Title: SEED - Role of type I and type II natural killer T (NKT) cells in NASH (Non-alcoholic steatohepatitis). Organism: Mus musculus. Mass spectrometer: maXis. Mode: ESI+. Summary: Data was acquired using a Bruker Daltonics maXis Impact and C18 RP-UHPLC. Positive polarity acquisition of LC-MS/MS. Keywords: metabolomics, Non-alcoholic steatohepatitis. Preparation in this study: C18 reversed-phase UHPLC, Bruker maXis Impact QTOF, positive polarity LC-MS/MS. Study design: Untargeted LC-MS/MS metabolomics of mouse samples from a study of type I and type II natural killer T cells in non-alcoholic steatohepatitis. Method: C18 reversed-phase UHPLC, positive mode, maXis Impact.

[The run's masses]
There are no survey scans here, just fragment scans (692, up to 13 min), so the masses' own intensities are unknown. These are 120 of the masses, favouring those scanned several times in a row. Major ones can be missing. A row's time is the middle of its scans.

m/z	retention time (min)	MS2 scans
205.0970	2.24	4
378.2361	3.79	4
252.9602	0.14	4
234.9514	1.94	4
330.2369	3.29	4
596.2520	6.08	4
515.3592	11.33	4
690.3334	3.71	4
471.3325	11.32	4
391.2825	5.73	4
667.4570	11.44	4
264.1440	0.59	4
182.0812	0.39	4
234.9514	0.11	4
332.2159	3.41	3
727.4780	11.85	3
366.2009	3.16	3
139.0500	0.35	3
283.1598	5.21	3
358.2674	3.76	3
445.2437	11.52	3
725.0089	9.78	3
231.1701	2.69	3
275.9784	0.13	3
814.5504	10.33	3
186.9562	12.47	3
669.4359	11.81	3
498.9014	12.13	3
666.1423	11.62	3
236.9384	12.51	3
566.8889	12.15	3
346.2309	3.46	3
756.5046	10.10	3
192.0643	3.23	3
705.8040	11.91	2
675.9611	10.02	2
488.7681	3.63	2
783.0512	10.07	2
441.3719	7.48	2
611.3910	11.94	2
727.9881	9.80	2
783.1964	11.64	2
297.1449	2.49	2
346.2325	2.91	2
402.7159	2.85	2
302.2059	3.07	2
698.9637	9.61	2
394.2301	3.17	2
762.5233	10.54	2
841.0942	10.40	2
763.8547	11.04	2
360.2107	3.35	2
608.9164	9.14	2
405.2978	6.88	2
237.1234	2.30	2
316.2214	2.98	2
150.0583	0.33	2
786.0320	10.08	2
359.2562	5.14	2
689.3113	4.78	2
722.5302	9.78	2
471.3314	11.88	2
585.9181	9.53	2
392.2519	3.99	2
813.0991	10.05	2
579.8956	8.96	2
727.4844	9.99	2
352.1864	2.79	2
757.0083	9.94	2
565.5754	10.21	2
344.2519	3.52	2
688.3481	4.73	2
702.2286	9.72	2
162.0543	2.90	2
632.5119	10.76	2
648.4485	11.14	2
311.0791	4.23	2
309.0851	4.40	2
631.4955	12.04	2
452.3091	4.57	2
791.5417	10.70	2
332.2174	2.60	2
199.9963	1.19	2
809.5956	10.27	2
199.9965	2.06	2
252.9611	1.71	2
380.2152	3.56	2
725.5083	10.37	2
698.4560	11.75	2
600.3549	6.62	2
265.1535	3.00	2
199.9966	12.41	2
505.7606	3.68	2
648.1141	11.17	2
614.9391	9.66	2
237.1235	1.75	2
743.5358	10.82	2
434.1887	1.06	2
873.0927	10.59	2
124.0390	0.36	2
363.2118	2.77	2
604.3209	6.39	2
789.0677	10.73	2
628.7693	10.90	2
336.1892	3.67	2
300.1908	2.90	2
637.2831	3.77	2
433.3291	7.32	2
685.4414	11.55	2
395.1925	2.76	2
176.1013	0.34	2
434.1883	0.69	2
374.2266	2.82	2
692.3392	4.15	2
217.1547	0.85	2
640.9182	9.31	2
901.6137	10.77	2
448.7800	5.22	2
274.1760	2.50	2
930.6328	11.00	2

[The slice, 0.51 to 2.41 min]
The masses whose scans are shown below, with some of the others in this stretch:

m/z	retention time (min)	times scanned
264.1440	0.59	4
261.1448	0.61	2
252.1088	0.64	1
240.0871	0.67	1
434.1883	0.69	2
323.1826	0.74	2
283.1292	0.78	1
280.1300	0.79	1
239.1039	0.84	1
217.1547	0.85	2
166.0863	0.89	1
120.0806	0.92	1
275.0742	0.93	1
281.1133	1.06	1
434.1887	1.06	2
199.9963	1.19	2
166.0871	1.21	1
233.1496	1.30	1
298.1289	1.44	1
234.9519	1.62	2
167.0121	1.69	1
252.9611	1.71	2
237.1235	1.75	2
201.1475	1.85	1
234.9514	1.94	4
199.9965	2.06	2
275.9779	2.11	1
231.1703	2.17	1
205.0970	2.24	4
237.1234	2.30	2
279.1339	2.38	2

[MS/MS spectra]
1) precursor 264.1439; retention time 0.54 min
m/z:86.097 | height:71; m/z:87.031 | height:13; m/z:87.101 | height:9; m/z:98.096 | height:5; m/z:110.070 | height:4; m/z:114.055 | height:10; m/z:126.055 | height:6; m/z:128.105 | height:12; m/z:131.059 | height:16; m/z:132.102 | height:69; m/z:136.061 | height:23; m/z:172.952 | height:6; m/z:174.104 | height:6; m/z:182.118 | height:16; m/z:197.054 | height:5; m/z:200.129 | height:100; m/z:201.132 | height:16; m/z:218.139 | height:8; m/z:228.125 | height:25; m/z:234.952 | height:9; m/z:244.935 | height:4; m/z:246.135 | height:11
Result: The ion is C11H22NO6+. This scan alone may not settle the call.

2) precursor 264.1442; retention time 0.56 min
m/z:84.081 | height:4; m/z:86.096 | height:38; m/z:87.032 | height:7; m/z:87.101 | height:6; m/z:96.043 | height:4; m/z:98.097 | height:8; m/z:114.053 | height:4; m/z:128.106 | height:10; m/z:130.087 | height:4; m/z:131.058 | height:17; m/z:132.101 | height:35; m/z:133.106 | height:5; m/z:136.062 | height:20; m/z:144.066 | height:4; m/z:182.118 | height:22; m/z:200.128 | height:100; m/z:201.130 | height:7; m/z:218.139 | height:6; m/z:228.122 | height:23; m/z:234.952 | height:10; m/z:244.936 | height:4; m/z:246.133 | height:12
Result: The ion is C11H22NO6+. This scan alone may not settle the call.

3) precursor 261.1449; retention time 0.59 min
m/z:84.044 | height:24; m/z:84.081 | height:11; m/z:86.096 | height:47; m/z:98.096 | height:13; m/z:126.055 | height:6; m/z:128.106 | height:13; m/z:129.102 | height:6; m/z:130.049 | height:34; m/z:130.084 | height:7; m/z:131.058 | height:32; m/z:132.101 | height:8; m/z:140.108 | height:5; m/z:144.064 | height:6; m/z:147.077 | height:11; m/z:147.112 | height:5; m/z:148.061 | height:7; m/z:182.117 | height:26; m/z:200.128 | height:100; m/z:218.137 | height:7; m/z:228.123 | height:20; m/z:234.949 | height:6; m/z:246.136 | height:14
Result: Ion formula probably C11H21N2O5+. Confidence 0.86.
Annotated peaks: 84.044 = C4H6NO+ | 84.081 = C5H10N+ | 86.096 = C5H12N+ | 98.096 = C6H12N+ | 126.055 = C6H8NO2+ | 128.106 = C7H14NO+ | 129.102 = C6H13N2O+ | 130.049 = C5H8NO3+ | 132.101 = C6H14NO2+ | 144.064 = C6H10NO3+ | 147.112 = C6H15N2O2+ | 148.061 = C5H10NO4+ | 182.117 = C10H16NO2+ (CH5NO3 lost) | 218.137 = C10H20NO4+ (HNCO lost)

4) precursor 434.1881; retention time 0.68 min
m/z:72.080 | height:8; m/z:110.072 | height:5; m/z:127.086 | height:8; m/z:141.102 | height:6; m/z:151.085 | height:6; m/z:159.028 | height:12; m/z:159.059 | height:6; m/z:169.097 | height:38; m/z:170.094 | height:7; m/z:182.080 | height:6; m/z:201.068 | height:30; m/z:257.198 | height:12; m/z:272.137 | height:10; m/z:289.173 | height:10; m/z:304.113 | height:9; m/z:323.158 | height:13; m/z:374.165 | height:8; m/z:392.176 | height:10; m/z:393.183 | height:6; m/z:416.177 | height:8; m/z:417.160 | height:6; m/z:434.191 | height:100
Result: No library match. Ranked ion formulas (unconfirmed): C19H29N3NaO7+, score 0.30. Mass differences fit H2O to 416.177, C6H10O5 to 272.137. By mass alone: 141.102 C7H13N2O+, 72.080 C4H10N+.

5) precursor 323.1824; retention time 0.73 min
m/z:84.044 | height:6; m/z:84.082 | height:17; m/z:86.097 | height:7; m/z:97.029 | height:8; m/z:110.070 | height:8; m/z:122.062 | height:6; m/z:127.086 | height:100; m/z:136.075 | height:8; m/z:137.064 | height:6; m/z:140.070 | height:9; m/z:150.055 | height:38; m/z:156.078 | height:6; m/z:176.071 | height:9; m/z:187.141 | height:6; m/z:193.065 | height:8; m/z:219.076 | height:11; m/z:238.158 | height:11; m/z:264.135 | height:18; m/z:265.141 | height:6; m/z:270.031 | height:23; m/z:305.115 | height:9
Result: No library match. No confident formula. By mass alone: 110.070 C5H8N3+, 84.044 C4H6NO+.

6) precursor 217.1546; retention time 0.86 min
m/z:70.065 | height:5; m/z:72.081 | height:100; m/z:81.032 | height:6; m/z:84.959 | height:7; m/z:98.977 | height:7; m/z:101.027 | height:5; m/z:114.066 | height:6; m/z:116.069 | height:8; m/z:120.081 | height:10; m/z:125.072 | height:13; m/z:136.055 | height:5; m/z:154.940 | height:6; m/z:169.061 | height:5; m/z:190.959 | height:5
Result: Likely formula C10H20N2O3 ([M+H]+, ion C10H21N2O3+). Confidence 0.87. Class: Carboxylic acids and derivatives. This scan alone may not settle the call.
Annotated peaks: 70.065 = C4H8N+ | 72.081 = C4H10N+ | 81.032 = C5H5O+ | 116.069 = C5H10NO2+ | 120.081 = C8H10N+
Structure candidates for C10H20N2O3 [M+H]+, most likely first: Valylvaline, CC(C)C(N)C(=O)NC(C(=O)O)C(C)C (0.13) | other (0.87)

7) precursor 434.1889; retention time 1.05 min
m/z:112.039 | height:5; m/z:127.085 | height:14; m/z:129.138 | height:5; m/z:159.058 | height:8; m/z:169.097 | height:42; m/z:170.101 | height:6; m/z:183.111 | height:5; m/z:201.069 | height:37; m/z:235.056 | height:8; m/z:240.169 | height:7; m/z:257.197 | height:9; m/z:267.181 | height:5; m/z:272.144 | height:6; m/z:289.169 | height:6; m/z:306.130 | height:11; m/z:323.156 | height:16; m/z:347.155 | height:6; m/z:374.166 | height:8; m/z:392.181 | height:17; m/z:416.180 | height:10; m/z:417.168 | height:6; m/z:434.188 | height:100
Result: Likely formula C17H31N5O4S2 ([M+H]+, ion C17H32N5O4S2+). Confidence 0.83. Class: Carboxylic acids and derivatives.
Annotated peaks: 112.039 = C5H6NO2+ | 127.085 = C6H11N2O+ | 129.138 = C7H17N2+ | 159.058 = C6H11N2OS+ | 169.097 = C8H13N2O2+ | 240.169 = C12H22N3O2+ | 267.181 = C13H23N4O2+ | 306.130 = C12H24N3O2S2+ | 323.156 = C12H27N4O2S2+ | 347.155 = C14H27N4O2S2+ (C3H5NO2 lost) | 374.166 = C15H28N5O2S2+ (C2H4O2 lost) | 434.188 = C17H32N5O4S2+ precursor

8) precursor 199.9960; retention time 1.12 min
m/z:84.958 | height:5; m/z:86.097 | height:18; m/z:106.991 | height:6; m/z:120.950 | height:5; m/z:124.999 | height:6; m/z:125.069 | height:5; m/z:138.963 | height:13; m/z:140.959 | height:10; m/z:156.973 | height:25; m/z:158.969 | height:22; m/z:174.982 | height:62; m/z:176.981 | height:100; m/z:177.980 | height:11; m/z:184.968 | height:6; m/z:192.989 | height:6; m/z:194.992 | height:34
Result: Reads as inorganic or metal-containing ion. Confidence 0.80.

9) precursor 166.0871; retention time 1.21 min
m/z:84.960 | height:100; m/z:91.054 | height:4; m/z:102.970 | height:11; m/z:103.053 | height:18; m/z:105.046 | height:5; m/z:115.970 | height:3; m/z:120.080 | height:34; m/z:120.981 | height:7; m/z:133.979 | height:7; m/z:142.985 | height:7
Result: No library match. No confident formula. By mass alone: 120.080 C8H10N+.

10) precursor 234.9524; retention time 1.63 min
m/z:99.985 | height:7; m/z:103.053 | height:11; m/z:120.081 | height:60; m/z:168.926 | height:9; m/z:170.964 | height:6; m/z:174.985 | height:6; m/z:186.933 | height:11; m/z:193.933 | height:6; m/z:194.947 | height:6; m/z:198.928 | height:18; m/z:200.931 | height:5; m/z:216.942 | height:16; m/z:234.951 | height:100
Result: Reads as inorganic or metal-containing ion. Confidence 0.80.

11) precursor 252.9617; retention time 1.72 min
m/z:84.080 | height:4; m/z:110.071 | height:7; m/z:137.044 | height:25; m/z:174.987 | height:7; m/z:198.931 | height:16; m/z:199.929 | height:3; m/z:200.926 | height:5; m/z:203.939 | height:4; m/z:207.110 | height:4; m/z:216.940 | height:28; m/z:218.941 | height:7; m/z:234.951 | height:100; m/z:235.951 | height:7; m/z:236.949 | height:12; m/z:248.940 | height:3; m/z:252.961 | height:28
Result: Reads as inorganic or metal-containing ion. Confidence 0.80.

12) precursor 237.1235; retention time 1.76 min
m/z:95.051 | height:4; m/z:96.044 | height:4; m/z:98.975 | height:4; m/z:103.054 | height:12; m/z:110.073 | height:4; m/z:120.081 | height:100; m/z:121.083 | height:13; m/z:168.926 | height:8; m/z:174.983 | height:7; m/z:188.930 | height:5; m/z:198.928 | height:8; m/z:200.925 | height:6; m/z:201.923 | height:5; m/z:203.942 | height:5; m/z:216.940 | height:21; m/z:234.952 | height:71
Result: Likely formula C12H16N2O3 ([M+H]+, ion C12H17N2O3+). Confidence 0.87. Class: Carboxylic acids and derivatives. This scan alone may not settle the call.
Annotated peaks: 103.054 = C8H7+ | 120.081 = C8H10N+

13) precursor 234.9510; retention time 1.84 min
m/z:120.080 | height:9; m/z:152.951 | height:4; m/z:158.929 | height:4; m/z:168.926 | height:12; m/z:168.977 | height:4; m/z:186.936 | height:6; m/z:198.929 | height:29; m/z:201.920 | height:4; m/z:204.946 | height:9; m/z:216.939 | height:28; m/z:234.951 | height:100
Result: Reads as inorganic or metal-containing ion. Confidence 0.80.

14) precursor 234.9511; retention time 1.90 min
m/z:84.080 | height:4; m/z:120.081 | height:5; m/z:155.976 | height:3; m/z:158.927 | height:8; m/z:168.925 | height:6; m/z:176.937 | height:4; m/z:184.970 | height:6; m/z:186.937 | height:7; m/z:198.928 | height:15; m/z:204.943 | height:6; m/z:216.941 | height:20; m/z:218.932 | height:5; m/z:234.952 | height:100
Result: Reads as inorganic or metal-containing ion. Confidence 0.80.

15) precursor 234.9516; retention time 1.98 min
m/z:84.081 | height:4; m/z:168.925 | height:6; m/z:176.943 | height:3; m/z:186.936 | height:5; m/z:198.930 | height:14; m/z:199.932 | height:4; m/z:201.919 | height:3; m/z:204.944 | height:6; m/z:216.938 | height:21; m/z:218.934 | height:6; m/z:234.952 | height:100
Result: Reads as inorganic or metal-containing ion. Confidence 0.80.

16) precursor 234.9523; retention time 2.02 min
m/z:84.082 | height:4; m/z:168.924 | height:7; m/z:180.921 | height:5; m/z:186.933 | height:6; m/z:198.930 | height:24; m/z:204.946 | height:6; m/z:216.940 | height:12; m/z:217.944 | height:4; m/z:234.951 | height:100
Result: Reads as inorganic or metal-containing ion. Confidence 0.80.

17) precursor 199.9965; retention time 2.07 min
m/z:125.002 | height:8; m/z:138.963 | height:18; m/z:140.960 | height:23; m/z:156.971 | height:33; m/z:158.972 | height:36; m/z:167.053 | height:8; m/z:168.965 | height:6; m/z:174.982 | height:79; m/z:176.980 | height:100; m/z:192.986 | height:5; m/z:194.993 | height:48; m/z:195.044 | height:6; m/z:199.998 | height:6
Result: Reads as inorganic or metal-containing ion. Confidence 0.80.

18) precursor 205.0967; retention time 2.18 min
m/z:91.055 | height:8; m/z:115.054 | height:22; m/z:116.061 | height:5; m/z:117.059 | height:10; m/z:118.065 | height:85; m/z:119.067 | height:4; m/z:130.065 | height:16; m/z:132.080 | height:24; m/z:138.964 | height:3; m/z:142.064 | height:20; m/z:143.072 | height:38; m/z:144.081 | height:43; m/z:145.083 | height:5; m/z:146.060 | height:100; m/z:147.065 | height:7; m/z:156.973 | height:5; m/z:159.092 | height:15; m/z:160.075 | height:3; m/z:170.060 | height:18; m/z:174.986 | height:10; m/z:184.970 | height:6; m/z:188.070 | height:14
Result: [M+H]+ of Tryptophan (C11H12N2O2); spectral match. NC(Cc1c[nH]c2ccccc12)C(=O)O Stereochemistry is not determined. Belongs to Organoheterocyclic compounds > Indoles and derivatives.
Annotated peaks: 91.055 = C7H7+ | 115.054 = C9H7+ (C2H6N2O2 lost) | 118.065 = C8H8N+ (*c1c[nH]c2ccccc12) | 130.065 = C9H8N+ indolylmethyl (quinolinium) | 132.080 = C9H10N+ (*Cc1c[nH]c2ccccc12) | 142.064 = C10H8N+ (CH5NO2 lost) | 143.072 = C10H9N+• | 144.081 = C10H10N+ (CH3NO2 lost) | 146.060 = C9H8NO+ (C2H5NO lost) | 170.060 = C11H8NO+ (H2O + NH3 lost) | 188.070 = C11H10NO2+ (NH3 lost)

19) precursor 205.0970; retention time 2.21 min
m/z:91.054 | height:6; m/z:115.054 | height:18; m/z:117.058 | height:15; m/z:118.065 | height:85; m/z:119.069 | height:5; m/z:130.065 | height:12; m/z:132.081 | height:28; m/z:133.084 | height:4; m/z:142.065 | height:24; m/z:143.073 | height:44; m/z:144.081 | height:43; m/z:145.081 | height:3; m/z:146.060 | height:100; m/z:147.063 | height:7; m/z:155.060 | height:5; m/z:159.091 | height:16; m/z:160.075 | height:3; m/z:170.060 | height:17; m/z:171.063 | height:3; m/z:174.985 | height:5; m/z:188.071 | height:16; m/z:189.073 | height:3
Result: [M+H]+ of Tryptophan (C11H12N2O2); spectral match. NC(Cc1c[nH]c2ccccc12)C(=O)O. Class: Indoles and derivatives.
Annotated peaks: 91.054 = C7H7+ | 115.054 = C9H7+ (C2H6N2O2 lost) | 118.065 = C8H8N+ (*c1c[nH]c2ccccc12) | 130.065 = C9H8N+ indolylmethyl (quinolinium) | 132.081 = C9H10N+ (*Cc1c[nH]c2ccccc12) | 142.065 = C10H8N+ (CH5NO2 lost) | 143.073 = C10H9N+• | 144.081 = C10H10N+ (CH3NO2 lost) | 146.060 = C9H8NO+ (C2H5NO lost) | 159.091 = C10H11N2+ tryptophan immonium | 170.060 = C11H8NO+ (H2O + NH3 lost)

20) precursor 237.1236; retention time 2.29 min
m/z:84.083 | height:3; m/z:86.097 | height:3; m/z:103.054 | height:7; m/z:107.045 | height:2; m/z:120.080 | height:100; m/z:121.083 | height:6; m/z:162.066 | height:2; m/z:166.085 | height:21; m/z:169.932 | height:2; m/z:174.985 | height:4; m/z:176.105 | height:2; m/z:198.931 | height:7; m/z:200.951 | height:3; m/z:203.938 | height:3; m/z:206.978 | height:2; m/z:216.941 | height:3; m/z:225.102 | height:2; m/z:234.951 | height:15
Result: Likely formula C12H16N2O3 ([M+H]+, ion C12H17N2O3+). Confidence 0.85. Class: Carboxylic acids and derivatives. This scan alone may not settle the call.
Annotated peaks: 103.054 = C8H7+ | 120.080 = C8H10N+ | 166.085 = C9H12NO2+ (C3H5NO lost)

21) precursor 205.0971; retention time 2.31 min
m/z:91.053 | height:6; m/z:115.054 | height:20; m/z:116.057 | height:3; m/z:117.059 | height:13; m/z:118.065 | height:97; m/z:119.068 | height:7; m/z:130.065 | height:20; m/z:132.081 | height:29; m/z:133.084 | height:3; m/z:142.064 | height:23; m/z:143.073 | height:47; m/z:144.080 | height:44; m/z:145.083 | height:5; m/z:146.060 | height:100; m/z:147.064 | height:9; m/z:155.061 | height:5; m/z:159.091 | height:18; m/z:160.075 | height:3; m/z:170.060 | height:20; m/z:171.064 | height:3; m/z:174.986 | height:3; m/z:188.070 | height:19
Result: Neutral formula C11H12N2O2 ([M+H]+); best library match Tryptophan, SMILES c12ccccc1c(CC(N)C(=O)O)c[nH]2. Stereochemistry is not determined. Belongs to Organoheterocyclic compounds / Indoles and derivatives.
Annotated peaks: 91.053 = C7H7+ | 115.054 = C9H7+ (C2H6N2O2 lost) | 118.065 = C8H8N+ (*c1c[nH]c2ccccc12) | 130.065 = C9H8N+ indolylmethyl (quinolinium) | 132.081 = C9H10N+ (*Cc1c[nH]c2ccccc12) | 142.064 = C10H8N+ (CH5NO2 lost) | 143.073 = C10H9N+• | 144.080 = C10H10N+ (CH3NO2 lost) | 146.060 = C9H8NO+ (C2H5NO lost) | 159.091 = C10H11N2+ tryptophan immonium | 170.060 = C11H8NO+ (H2O + NH3 lost) | 188.070 = C11H10NO2+ (NH3 lost)

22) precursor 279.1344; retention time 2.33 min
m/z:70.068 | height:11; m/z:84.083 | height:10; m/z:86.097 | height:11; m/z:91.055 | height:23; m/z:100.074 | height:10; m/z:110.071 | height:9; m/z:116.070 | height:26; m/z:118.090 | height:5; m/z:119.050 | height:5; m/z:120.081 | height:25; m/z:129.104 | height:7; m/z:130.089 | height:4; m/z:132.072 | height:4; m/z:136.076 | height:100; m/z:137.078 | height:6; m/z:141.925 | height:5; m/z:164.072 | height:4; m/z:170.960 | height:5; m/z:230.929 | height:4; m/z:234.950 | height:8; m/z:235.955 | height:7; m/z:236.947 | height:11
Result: [M+H]+ of C14H18N2O4; probably tyrosyl-proline, NC(Cc1ccc(O)cc1)C(=O)N1CCCC1C(=O)O or a near isomer. Confidence 0.86. Class: Carboxylic acids and derivatives. This scan alone may not settle the call.
Annotated peaks: 91.055 = C7H7+ | 100.074 = C5H10NO+ | 116.070 = C5H10NO2+ | 120.081 = C8H10N+ | 136.076 = C8H10NO+

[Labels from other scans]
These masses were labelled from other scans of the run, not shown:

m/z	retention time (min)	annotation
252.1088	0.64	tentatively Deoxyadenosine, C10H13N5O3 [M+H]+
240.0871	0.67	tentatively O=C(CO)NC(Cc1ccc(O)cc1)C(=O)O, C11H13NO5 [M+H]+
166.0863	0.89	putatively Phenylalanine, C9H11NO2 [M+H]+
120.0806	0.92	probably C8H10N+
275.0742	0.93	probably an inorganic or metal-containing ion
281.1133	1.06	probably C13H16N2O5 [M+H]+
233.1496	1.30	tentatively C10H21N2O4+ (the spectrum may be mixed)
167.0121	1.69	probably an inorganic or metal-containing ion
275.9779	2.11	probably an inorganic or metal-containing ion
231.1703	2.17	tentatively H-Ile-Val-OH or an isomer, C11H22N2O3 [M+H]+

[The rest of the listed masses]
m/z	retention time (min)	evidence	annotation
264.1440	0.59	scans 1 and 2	probably C11H22NO6+
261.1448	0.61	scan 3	tentatively C11H21N2O5+
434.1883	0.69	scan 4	not assigned
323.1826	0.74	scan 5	not assigned
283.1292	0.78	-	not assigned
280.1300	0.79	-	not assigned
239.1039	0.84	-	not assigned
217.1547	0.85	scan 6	probably C10H20N2O3 [M+H]+
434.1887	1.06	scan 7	probably C17H31N5O4S2 [M+H]+
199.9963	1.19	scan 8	probably an inorganic or metal-containing ion
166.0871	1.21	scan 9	not assigned
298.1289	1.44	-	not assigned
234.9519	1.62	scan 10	probably an inorganic or metal-containing ion
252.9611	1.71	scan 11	probably an inorganic or metal-containing ion
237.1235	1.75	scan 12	probably C12H16N2O3 [M+H]+
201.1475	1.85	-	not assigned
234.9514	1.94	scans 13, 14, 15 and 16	probably an inorganic or metal-containing ion
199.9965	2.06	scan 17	probably an inorganic or metal-containing ion
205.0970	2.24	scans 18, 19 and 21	putatively Tryptophan, C11H12N2O2 [M+H]+
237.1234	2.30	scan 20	probably C12H16N2O3 [M+H]+
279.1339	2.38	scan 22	likely tyrosyl-proline or an isomer, C14H18N2O4 [M+H]+